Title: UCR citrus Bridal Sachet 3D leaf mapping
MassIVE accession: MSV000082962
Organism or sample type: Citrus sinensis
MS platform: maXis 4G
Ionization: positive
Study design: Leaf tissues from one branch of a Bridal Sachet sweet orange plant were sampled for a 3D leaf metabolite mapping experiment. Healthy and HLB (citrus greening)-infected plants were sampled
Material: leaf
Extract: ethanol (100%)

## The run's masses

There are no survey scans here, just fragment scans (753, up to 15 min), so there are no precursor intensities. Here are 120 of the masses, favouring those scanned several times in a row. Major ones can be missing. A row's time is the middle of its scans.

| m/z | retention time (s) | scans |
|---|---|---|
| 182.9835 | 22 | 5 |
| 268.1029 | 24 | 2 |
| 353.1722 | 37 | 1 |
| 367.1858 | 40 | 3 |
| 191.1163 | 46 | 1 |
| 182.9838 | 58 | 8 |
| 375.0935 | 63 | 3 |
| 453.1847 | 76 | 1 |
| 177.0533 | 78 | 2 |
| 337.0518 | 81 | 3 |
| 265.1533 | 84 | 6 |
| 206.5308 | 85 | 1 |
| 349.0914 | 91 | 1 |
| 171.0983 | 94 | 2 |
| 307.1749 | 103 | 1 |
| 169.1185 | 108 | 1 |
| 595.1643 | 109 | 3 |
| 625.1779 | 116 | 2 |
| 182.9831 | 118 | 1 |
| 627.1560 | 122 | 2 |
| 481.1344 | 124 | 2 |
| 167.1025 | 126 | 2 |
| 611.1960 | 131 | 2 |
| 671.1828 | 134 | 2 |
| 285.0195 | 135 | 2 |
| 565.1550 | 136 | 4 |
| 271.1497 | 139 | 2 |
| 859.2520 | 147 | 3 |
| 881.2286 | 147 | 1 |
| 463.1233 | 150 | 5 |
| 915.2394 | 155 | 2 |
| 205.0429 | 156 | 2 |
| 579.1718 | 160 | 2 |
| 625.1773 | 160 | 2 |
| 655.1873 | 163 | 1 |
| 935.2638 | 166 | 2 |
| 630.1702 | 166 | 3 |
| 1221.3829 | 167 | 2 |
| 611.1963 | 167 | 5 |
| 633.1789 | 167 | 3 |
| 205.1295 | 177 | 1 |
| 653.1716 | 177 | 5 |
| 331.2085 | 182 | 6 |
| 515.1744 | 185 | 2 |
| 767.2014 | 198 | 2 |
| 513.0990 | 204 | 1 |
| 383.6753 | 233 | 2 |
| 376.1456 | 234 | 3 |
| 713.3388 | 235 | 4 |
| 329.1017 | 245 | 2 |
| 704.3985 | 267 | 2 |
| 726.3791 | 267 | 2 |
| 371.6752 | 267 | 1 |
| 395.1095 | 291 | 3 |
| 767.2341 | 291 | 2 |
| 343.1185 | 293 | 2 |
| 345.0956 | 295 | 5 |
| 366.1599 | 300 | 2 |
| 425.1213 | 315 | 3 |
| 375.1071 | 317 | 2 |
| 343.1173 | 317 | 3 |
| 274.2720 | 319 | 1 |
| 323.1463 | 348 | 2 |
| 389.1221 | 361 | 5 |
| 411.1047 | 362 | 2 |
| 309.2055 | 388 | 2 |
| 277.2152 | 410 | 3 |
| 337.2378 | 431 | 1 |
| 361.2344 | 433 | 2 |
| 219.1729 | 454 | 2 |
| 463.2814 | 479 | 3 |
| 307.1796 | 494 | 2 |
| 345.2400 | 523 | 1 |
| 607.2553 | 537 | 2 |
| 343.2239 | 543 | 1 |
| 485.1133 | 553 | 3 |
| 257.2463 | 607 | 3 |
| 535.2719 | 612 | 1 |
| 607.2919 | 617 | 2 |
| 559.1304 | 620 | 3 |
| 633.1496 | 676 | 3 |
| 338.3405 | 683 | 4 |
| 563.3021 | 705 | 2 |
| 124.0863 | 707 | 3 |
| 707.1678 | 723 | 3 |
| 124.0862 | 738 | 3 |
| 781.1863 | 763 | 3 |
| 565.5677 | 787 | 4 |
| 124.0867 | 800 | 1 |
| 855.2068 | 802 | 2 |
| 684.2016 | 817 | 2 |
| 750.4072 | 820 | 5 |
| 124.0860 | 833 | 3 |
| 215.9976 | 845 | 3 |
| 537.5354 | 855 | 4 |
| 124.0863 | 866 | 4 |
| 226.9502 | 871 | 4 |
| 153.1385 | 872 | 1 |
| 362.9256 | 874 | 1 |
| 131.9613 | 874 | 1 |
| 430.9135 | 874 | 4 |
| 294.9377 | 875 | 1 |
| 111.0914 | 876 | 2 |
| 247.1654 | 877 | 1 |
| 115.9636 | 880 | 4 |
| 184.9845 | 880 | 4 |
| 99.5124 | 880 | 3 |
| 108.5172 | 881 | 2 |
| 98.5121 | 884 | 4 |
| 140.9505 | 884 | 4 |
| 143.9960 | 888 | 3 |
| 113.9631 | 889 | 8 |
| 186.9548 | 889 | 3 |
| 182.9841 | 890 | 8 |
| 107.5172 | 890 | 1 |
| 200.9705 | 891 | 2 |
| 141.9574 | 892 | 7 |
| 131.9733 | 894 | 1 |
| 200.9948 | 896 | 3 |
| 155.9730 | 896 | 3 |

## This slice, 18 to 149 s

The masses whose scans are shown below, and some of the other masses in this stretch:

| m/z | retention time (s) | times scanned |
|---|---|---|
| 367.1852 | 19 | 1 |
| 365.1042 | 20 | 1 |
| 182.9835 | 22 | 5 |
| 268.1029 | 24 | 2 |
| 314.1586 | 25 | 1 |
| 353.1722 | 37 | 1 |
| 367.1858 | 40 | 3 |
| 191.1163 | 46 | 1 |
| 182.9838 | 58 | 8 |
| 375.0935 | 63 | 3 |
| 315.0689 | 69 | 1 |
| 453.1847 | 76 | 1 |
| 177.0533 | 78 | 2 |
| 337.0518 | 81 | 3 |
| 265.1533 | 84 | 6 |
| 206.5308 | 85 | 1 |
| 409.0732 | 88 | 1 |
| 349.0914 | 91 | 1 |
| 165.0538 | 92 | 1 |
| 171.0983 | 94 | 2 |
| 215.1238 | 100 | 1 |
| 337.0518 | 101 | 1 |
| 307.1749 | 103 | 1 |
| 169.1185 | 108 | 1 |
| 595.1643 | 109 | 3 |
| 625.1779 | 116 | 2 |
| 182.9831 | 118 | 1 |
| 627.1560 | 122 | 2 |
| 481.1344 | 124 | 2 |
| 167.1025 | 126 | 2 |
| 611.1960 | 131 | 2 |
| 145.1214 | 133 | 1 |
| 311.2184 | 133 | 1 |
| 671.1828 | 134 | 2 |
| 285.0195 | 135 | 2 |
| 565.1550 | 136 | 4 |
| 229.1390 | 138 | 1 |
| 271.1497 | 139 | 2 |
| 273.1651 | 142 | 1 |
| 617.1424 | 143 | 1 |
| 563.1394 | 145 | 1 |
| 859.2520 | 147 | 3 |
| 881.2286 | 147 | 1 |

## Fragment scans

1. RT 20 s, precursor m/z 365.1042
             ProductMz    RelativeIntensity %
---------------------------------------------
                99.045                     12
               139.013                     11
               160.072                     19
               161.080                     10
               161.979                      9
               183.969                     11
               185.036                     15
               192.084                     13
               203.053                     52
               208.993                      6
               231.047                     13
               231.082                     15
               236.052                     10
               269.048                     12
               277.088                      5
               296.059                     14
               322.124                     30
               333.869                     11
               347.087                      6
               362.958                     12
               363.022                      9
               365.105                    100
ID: Ion formula probably C12H22NaO11+. This scan alone may not settle the call.
Peak formulas, by exact mass: 365.105 = C12H22NaO11+ (precursor); 277.088 = C9H18NaO8+ (loss of C3H4O3); 231.082 = C8H16NaO6+ (loss of C4H6O5); 208.993 = C5H5O9+; 161.080 = C7H13O4+; 99.045 = C5H7O2+

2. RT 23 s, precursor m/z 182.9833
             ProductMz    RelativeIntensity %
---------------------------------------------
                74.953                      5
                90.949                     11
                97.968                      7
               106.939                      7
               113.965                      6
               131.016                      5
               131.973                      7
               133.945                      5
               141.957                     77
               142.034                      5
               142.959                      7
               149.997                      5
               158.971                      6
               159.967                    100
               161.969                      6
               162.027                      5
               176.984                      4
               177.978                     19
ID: Reads as inorganic or metal-containing ion.

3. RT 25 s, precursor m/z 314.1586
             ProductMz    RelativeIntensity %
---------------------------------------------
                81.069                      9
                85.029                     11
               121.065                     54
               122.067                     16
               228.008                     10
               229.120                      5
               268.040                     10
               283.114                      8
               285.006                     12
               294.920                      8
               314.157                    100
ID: Composition C15H24NO6+; not identified further. This scan alone may not settle the call.
Peak formulas, by exact mass: 314.157 = C15H24NO6+ (precursor); 283.114 = C14H19O6+ (loss of CH5N); 121.065 = C8H9O+ (loss of C7H15NO5); 85.029 = C4H5O2+; 81.069 = C6H9+

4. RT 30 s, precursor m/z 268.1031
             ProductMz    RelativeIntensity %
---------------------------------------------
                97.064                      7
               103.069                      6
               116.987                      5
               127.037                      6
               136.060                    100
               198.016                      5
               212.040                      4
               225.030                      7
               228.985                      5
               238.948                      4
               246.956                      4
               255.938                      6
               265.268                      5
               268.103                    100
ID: Tentatively Adenosine, Nc1ncnc2c1ncn2C1OC(CO)C(O)C1O or a related isomer (C10H13N5O4, [M+H]+). This scan alone may not settle the call.
Possible structures for C10H13N5O4 [M+H]+ (probability): Adenosine, Nc1ncnc2c1ncn2C1OC(CO)C(O)C1O: 0.47; 5-[(6-aminopurin-9-yl)methyl]oxolane-2,3,4-triol, Nc1ncnc2c1ncn2CC1OC(O)C(O)C1O: 0.03; other: 0.50
Peak formulas, by exact mass: 268.103 = C10H14N5O4+ (precursor); 212.040 = C6H6N5O4+ (loss of C4H8); 127.037 = C6H7O3+ (loss of C4H7N5O); 97.064 = C6H9O+ (loss of C4H5N5O3)

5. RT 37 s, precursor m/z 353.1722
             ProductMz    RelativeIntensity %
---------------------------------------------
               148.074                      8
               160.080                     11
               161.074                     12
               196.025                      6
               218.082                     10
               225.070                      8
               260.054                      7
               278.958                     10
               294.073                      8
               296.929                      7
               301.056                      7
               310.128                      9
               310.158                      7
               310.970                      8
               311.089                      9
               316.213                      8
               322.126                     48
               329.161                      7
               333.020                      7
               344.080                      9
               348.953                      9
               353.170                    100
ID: Ion formula probably C17H25N2O6+. This scan alone may not settle the call.

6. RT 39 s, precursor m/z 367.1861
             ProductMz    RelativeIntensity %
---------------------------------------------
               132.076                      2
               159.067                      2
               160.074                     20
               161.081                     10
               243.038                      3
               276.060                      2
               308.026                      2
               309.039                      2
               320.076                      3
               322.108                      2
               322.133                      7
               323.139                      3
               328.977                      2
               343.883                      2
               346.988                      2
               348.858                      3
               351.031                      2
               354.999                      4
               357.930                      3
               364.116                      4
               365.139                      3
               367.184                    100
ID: Composition C18H27N2O6+; not identified further. This scan alone may not settle the call.

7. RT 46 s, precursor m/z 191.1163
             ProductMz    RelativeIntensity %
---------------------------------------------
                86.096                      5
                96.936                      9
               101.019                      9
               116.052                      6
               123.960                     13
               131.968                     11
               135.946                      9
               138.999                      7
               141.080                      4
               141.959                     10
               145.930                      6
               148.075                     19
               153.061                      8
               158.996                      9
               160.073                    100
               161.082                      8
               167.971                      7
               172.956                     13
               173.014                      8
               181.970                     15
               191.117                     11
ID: Composition C11H15N2O+; not identified further. This scan alone may not settle the call. Much of the strong signal is not assigned to this ion.

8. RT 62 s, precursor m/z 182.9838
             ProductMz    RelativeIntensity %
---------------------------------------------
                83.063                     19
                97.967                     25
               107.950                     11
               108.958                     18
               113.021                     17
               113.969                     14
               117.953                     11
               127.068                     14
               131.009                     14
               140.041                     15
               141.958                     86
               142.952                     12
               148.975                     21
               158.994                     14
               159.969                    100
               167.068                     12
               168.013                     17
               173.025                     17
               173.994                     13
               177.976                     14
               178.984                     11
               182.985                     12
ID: Reads as inorganic or metal-containing ion. This scan alone may not settle the call.

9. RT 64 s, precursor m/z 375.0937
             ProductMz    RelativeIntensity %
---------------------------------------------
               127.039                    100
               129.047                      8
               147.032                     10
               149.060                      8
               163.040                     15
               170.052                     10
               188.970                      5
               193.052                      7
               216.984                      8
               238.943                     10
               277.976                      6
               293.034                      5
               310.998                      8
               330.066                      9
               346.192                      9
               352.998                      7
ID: Ion formula probably C15H19O11+. This scan alone may not settle the call.
Peak formulas, by exact mass: 149.060 = C9H9O2+; 127.039 = C6H7O3+

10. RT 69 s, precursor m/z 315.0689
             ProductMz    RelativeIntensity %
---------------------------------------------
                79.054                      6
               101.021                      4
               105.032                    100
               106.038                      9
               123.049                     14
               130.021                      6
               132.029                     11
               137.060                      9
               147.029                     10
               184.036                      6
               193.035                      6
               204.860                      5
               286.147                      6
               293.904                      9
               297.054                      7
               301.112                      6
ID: Tentatively 2-benzoyloxy-3,4,5-trihydroxyhexanedioic acid, O=C(OC(C(=O)O)C(O)C(O)C(O)C(=O)O)c1ccccc1 (C13H14O9, [M+H]+). This scan alone may not settle the call.
Possible structures for C13H14O9 [M+H]+ (probability): 2-benzoyloxy-3,4,5-trihydroxyhexanedioic acid, O=C(OC(C(=O)O)C(O)C(O)C(O)C(=O)O)c1ccccc1: 0.59; other: 0.41
Peak formulas, by exact mass: 193.035 = C6H9O7+ (loss of C7H6O2); 147.029 = C5H7O5+ (loss of C8H8O4); 137.060 = C8H9O2+ (loss of C5H6O7); 105.032 = C7H5O+; 79.054 = C6H7+

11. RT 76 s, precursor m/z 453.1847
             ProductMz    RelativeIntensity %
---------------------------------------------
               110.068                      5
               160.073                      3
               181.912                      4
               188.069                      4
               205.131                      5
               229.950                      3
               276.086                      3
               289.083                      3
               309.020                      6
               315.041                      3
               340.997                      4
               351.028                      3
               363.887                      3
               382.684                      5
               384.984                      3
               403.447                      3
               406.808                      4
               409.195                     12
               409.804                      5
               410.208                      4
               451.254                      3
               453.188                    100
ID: Composition C21H29N2O9+; not identified further. This scan alone may not settle the call.

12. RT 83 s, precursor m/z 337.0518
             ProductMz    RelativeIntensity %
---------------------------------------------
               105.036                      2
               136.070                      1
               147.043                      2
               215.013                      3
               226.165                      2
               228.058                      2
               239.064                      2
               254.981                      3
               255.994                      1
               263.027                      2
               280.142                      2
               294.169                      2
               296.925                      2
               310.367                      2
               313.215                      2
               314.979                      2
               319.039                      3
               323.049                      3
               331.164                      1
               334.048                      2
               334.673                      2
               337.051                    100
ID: Composition C13H14NaO9+; not identified further. Another ion of the same compound would help confirm this.

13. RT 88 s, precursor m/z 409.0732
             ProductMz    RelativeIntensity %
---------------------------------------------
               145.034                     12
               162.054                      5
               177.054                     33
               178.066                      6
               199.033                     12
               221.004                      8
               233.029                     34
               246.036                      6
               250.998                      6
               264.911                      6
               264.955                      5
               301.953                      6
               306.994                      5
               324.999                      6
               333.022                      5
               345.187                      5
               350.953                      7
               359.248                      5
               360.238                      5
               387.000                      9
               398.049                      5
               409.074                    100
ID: Ion formula probably C16H18NaO11+.

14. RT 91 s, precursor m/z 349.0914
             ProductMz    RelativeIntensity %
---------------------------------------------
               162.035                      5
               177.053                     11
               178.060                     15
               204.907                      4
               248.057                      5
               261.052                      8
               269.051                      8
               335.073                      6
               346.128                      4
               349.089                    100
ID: Ion formula probably C15H18NaO8+. Another ion of the same compound would help confirm this.

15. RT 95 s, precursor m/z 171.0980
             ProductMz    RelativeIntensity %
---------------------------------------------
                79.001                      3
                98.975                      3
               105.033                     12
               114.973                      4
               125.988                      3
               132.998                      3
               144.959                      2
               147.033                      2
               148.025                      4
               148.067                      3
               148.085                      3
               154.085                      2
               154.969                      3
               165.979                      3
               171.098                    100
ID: Ion formula probably C7H16NaO3+. Another ion of the same compound would help confirm this.

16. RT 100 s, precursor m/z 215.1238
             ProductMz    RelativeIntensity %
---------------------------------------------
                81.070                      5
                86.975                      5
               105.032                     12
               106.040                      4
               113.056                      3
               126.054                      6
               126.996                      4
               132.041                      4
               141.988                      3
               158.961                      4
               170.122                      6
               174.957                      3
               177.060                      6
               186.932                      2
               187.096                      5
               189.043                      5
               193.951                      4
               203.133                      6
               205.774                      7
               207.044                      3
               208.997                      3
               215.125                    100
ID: Composition C9H20NaO4+; not identified further. Another ion of the same compound would help confirm this.

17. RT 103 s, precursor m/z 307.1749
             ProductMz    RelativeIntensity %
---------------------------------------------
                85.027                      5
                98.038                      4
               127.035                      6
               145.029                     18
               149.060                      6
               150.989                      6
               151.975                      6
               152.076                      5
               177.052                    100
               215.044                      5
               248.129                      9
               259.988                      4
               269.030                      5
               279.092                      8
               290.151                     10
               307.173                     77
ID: Ion C15H23N4O3+, likely [M+H]+ of C15H22N4O3; structure open. Class: Cinnamic acids and derivatives.
Possible structures for C15H22N4O3 [M+H]+ (probability): Feruloyl agmatine, COc1cc(C=CC(=O)NCCCCNC(=N)N)ccc1O: 0.22; other: 0.78
Peak formulas, by exact mass: 307.173 = C15H23N4O3+ (precursor); 290.151 = C15H20N3O3+ (loss of NH3); 248.129 = C14H18NO3+ (loss of CH5N3); 149.060 = C9H9O2+ (loss of C6H14N4O); 145.029 = C9H5O2+ (loss of C6H18N4O); 85.027 = C4H5O2+

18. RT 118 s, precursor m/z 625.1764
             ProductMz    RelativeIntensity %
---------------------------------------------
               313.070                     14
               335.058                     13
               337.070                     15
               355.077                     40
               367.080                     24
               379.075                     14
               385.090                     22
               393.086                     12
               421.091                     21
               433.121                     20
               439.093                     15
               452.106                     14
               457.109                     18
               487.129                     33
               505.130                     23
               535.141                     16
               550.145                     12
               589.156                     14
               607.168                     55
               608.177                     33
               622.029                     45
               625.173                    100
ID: Ion formula probably C28H33O16+.
Peak formulas, by exact mass: 625.173 = C28H33O16+ (precursor); 607.168 = C28H31O15+ (loss of H2O); 589.156 = C28H29O14+ (loss of 2 H2O); 535.141 = C25H27O13+ (loss of C3H6O3); 505.130 = C24H25O12+ (loss of C4H8O4); 487.129 = C17H27O16+ (loss of C11H6); 457.109 = C23H21O10+ (loss of C5H12O6); 433.121 = C14H25O15+ (loss of C14H8O); 393.086 = C11H21O15+; 385.090 = C20H17O8+; 367.080 = C20H15O7+; 355.077 = C19H15O7+; 337.070 = C19H13O6+; 335.058 = C12H15O11+; 313.070 = C17H13O6+

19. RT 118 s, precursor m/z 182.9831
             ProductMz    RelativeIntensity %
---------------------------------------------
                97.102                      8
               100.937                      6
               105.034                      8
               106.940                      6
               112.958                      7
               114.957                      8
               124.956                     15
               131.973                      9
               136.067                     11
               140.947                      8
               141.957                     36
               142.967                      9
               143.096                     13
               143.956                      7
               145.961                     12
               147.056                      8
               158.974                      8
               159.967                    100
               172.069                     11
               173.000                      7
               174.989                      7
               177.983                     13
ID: Reads as inorganic or metal-containing ion. This scan alone may not settle the call.

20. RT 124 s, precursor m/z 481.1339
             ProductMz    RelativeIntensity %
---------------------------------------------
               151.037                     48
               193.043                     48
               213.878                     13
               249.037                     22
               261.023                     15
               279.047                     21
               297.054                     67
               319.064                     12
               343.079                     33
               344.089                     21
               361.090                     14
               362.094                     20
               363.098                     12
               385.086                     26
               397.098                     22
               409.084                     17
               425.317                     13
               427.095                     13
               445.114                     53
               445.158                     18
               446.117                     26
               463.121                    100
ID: Ion formula probably C22H25O12+. Another ion of the same compound would help confirm this.
Peak formulas, by exact mass: 463.121 = C22H23O11+ (loss of H2O); 445.114 = C22H21O10+ (loss of 2 H2O); 361.090 = C18H17O8+ (loss of C4H8O4); 343.079 = C18H15O7+ (loss of C4H10O5); 319.064 = C12H15O10+ (loss of C10H10O2); 279.047 = C13H11O7+; 261.023 = C9H9O9+; 249.037 = C12H9O6+; 151.037 = C8H7O3+

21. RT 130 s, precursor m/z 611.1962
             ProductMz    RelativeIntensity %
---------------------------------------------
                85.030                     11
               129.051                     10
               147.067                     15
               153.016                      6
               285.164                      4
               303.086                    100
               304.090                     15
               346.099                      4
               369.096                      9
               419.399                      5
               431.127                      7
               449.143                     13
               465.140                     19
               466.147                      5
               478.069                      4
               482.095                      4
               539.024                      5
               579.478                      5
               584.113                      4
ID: Tentatively Hesperidin, COc1ccc(C2CC(=O)c3c(O)cc(OC4OC(COC5OC(C)C(O)C(O)C5O)C(O)C(O)C4O)cc3O2)cc1O or a related isomer (C28H34O15, [M+H]+). Class: Flavonoids.
Peak formulas, by exact mass: 465.140 = C22H25O11+ (loss of C6H10O4); 449.143 = C22H25O10+ (loss of C6H10O5); 369.096 = C20H17O7+; 303.086 = C16H15O6+; 285.164 = C22H21+

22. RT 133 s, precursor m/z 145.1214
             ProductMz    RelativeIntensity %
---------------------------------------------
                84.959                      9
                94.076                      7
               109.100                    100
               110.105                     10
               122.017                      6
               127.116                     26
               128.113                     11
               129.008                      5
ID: Ion C8H17O2+, likely [M+H]+ of C8H16O2; structure open. This scan alone may not settle the call.
Peak formulas, by exact mass: 109.100 = C8H13+ (loss of 2 H2O)

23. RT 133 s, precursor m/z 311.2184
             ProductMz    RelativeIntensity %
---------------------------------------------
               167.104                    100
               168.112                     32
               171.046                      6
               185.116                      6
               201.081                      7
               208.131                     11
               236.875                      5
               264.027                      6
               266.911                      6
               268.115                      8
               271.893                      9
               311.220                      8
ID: Appears at about the same time as scan 22, and together they fit one molecule, C8H16O2, as [M+H]+ there and [2M+Na]+ here. The ion is then C16H32NaO4+.
Peak formulas, by exact mass: 311.220 = C16H32NaO4+ (precursor); 167.104 = C8H16NaO2+ (loss of C8H16O2)

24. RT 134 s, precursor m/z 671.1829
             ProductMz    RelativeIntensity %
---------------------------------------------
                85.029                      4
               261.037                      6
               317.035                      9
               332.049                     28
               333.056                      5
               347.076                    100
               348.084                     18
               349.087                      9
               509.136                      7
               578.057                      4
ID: Ion C29H35O18+, likely [M+H]+ of C29H34O18; structure open. Class: Flavonoids.
Possible structures for C29H34O18 [M+H]+ (probability): COc1cc(-c2oc3cc(O)c(OC)c(O)c3c(=O)c2OC2OC(COC3OC(CO)C(O)C(O)C3O)C(O)C(O)C2O)ccc1O: 0.08; Limocitrin 3-O-sophoroside, COc1cc(-c2oc3c(OC)c(O)cc(O)c3c(=O)c2OC2OC(CO)C(O)C(O)C2OC2OC(CO)C(O)C(O)C2O)ccc1O: 0.03; COc1cc(-c2oc3c(OC)c(O)cc(O)c3c(=O)c2OC2OC(COC3OC(CO)C(O)C(O)C3O)C(O)C(O)C2O)ccc1O (in silico): 0.03; other: 0.86
Peak formulas, by exact mass: 347.076 = C17H15O8+; 261.037 = C13H9O6+; 85.029 = C4H5O2+

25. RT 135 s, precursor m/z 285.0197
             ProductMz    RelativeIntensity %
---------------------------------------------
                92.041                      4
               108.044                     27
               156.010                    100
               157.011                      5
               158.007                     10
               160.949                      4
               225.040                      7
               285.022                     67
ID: [M+H]+ of C10H9ClN4O2S, probably Sulfachloropyridazine, Nc1ccc(S(=O)(=O)Nc2ccc(Cl)nn2)cc1. Class: Benzene and substituted derivatives.
Possible structures for C10H9ClN4O2S [M+H]+ (probability): Sulfachloropyridazine, Nc1ccc(S(=O)(=O)Nc2ccc(Cl)nn2)cc1: 0.87; Sulfaclozine, Nc1ccc(S(=O)(=O)Nc2cncc(Cl)n2)cc1: 0.04; other: 0.09
Peak formulas, by exact mass: 285.022 = C10H10ClN4O2S+ (precursor); 225.040 = C10H10ClN2O2+ (loss of N2S); 156.010 = C6H6NO2S+ (loss of C4H4ClN3); 108.044 = C6H6NO+ (loss of C4H4ClN3OS)

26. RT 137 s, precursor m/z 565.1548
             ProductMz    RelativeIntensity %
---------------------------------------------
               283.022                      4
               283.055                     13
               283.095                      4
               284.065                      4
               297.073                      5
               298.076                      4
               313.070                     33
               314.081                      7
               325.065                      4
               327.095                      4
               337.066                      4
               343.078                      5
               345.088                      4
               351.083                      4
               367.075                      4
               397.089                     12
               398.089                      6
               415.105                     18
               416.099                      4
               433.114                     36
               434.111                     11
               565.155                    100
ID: Ion C26H29O14+, likely [M+H]+ of C26H28O14; structure open.
Possible structures for C26H28O14 [M+H]+ (probability): Isovitexin 2''-O-arabinoside, O=c1cc(-c2ccc(O)cc2)oc2cc(O)c(C3OC(CO)C(O)C(O)C3OC3OCC(O)C(O)C3O)c(O)c12: 0.10; O=c1cc(-c2ccc(O)cc2)oc2c(C3OC(CO)C(O)C(O)C3OC3OCC(O)C(O)C3O)c(O)cc(O)c12: 0.06; O=c1cc(-c2ccc(O)cc2)oc2c(C3OC(CO)C(O)C(O)C3OC3OC(CO)C(O)C3O)c(O)cc(O)c12: 0.04; other: 0.80
Peak formulas, by exact mass: 565.155 = C26H29O14+ (precursor); 433.114 = C21H21O10+ (loss of C5H8O4); 415.105 = C14H23O14+ (loss of C12H6); 397.089 = C21H17O8+ (loss of C5H12O6); 351.083 = C20H15O6+; 343.078 = C18H15O7+; 313.070 = C17H13O6+; 297.073 = C17H13O5+; 283.095 = C17H15O4+

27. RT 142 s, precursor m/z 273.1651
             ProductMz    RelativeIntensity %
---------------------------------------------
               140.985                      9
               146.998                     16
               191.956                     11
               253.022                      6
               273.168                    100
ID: Composition C12H26NaO5+; not identified further. Another ion of the same compound would help confirm this.

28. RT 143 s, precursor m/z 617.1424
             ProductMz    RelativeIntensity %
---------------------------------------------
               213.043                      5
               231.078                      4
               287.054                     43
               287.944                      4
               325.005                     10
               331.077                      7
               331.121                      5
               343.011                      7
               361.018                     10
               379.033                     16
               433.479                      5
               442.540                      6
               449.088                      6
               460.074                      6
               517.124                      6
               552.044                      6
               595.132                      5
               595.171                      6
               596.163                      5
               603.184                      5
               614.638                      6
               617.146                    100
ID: Ion formula probably C27H30NaO15+. This scan alone may not settle the call.
Peak formulas, by exact mass: 617.146 = C27H30NaO15+ (precursor); 331.121 = C11H23O11+; 325.005 = C9H9O13+

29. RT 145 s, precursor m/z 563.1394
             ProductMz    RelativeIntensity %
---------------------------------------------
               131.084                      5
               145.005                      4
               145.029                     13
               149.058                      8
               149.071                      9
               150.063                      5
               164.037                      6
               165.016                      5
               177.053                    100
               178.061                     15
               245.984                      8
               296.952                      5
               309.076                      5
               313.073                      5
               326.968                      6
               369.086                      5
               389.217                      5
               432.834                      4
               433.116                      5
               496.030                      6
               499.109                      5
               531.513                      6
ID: Ion formula probably C26H27O14+. This scan alone may not settle the call.
Possible structures for C26H26O14 [M+H]+ (probability): COc1cc(C=CC(=O)OC(C(=O)O)C(O)C(OC(=O)C=Cc2ccc(O)c(OC)c2)C(O)C(=O)O)ccc1O: 0.19; COc1cc(C=CC(=O)OC(C(=O)O)C(O)C(O)C(OC(=O)C=Cc2ccc(O)c(OC)c2)C(=O)O)ccc1O (in silico): 0.06; other: 0.75
Peak formulas, by exact mass: 499.109 = C21H23O14+ (loss of C5H4); 313.073 = C10H17O11+; 309.076 = C18H13O5+; 177.053 = C10H9O3+; 149.058 = C9H9O2+; 145.029 = C9H5O2+; 131.084 = C10H11+

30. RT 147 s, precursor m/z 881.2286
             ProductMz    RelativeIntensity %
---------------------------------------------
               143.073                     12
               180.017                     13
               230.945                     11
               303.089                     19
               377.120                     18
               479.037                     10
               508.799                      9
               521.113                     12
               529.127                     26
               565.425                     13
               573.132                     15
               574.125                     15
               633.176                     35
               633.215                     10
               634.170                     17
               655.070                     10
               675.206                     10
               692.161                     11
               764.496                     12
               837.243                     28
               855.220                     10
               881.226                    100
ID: Ion formula probably C37H46NaO23+. Another ion of the same compound would help confirm this.
Peak formulas, by exact mass: 881.226 = C37H46NaO23+ (precursor); 837.243 = C36H46NaO21+ (loss of CO2); 573.132 = C20H29O19+; 303.089 = C9H19O11+

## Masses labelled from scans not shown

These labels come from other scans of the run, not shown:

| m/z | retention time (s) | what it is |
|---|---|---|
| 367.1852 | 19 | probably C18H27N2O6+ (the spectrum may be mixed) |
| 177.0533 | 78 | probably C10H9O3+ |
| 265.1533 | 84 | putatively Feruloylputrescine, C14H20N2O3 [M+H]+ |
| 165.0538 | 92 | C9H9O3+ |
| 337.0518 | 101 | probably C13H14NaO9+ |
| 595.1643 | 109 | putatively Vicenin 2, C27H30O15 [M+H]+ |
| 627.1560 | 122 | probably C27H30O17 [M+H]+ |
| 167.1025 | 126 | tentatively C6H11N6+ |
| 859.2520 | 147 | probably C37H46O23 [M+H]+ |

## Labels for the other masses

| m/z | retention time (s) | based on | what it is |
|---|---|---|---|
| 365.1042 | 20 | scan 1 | tentatively C12H22NaO11+ |
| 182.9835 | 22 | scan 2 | probably an inorganic or metal-containing ion |
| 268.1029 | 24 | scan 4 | tentatively Adenosine or an isomer, C10H13N5O4 [M+H]+ |
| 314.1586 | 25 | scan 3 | probably C15H24NO6+ |
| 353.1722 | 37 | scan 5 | tentatively C17H25N2O6+ |
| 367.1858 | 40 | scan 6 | probably C18H27N2O6+ |
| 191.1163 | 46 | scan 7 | probably C11H15N2O+ (the spectrum may be mixed) |
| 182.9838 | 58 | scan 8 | probably an inorganic or metal-containing ion |
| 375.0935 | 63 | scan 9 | tentatively C15H19O11+ |
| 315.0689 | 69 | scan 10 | tentatively 2-benzoyloxy-3,4,5-trihydroxyhexanedioic acid, C13H14O9 [M+H]+ |
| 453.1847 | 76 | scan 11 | probably C21H29N2O9+ |
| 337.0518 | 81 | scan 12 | probably C13H14NaO9+ |
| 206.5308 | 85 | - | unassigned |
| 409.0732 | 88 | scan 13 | tentatively C16H18NaO11+ |
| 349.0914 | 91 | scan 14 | tentatively C15H18NaO8+ |
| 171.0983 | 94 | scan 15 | tentatively C7H16NaO3+ |
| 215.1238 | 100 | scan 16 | probably C9H20NaO4+ |
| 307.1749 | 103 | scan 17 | probably C15H22N4O3 [M+H]+ |
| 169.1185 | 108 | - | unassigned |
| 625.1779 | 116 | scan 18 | tentatively C28H33O16+ |
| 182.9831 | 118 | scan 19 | probably an inorganic or metal-containing ion |
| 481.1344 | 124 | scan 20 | tentatively C22H25O12+ |
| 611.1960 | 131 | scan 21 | tentatively Hesperidin or an isomer, C28H34O15 [M+H]+ |
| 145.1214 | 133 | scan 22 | probably C8H16O2 [M+H]+ |
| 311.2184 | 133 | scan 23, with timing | probably [2M+Na]+ of the molecule that gives 145.1214 (C8H16O2) |
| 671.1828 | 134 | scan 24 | probably C29H34O18 [M+H]+ |
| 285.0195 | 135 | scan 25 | likely Sulfachloropyridazine, C10H9ClN4O2S [M+H]+, often an added standard |
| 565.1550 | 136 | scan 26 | probably C26H28O14 [M+H]+ |
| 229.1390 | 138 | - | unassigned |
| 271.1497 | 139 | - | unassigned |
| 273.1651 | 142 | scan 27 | probably C12H26NaO5+ |
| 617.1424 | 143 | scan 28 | tentatively C27H30NaO15+ |
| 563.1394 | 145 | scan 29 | tentatively C26H27O14+ |
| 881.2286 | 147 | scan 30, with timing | probably [M+Na]+ of the molecule that gives 859.2520 (C37H46O23) |

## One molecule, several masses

- At 133 s, 2 masses probably come from one molecule, C8H16O2: 145.1214 [M+H]+ and 311.2184 [2M+Na]+.
- At 147 s, 2 masses probably come from one molecule, C37H46O23: 859.2520 [M+H]+ and 881.2286 [M+Na]+.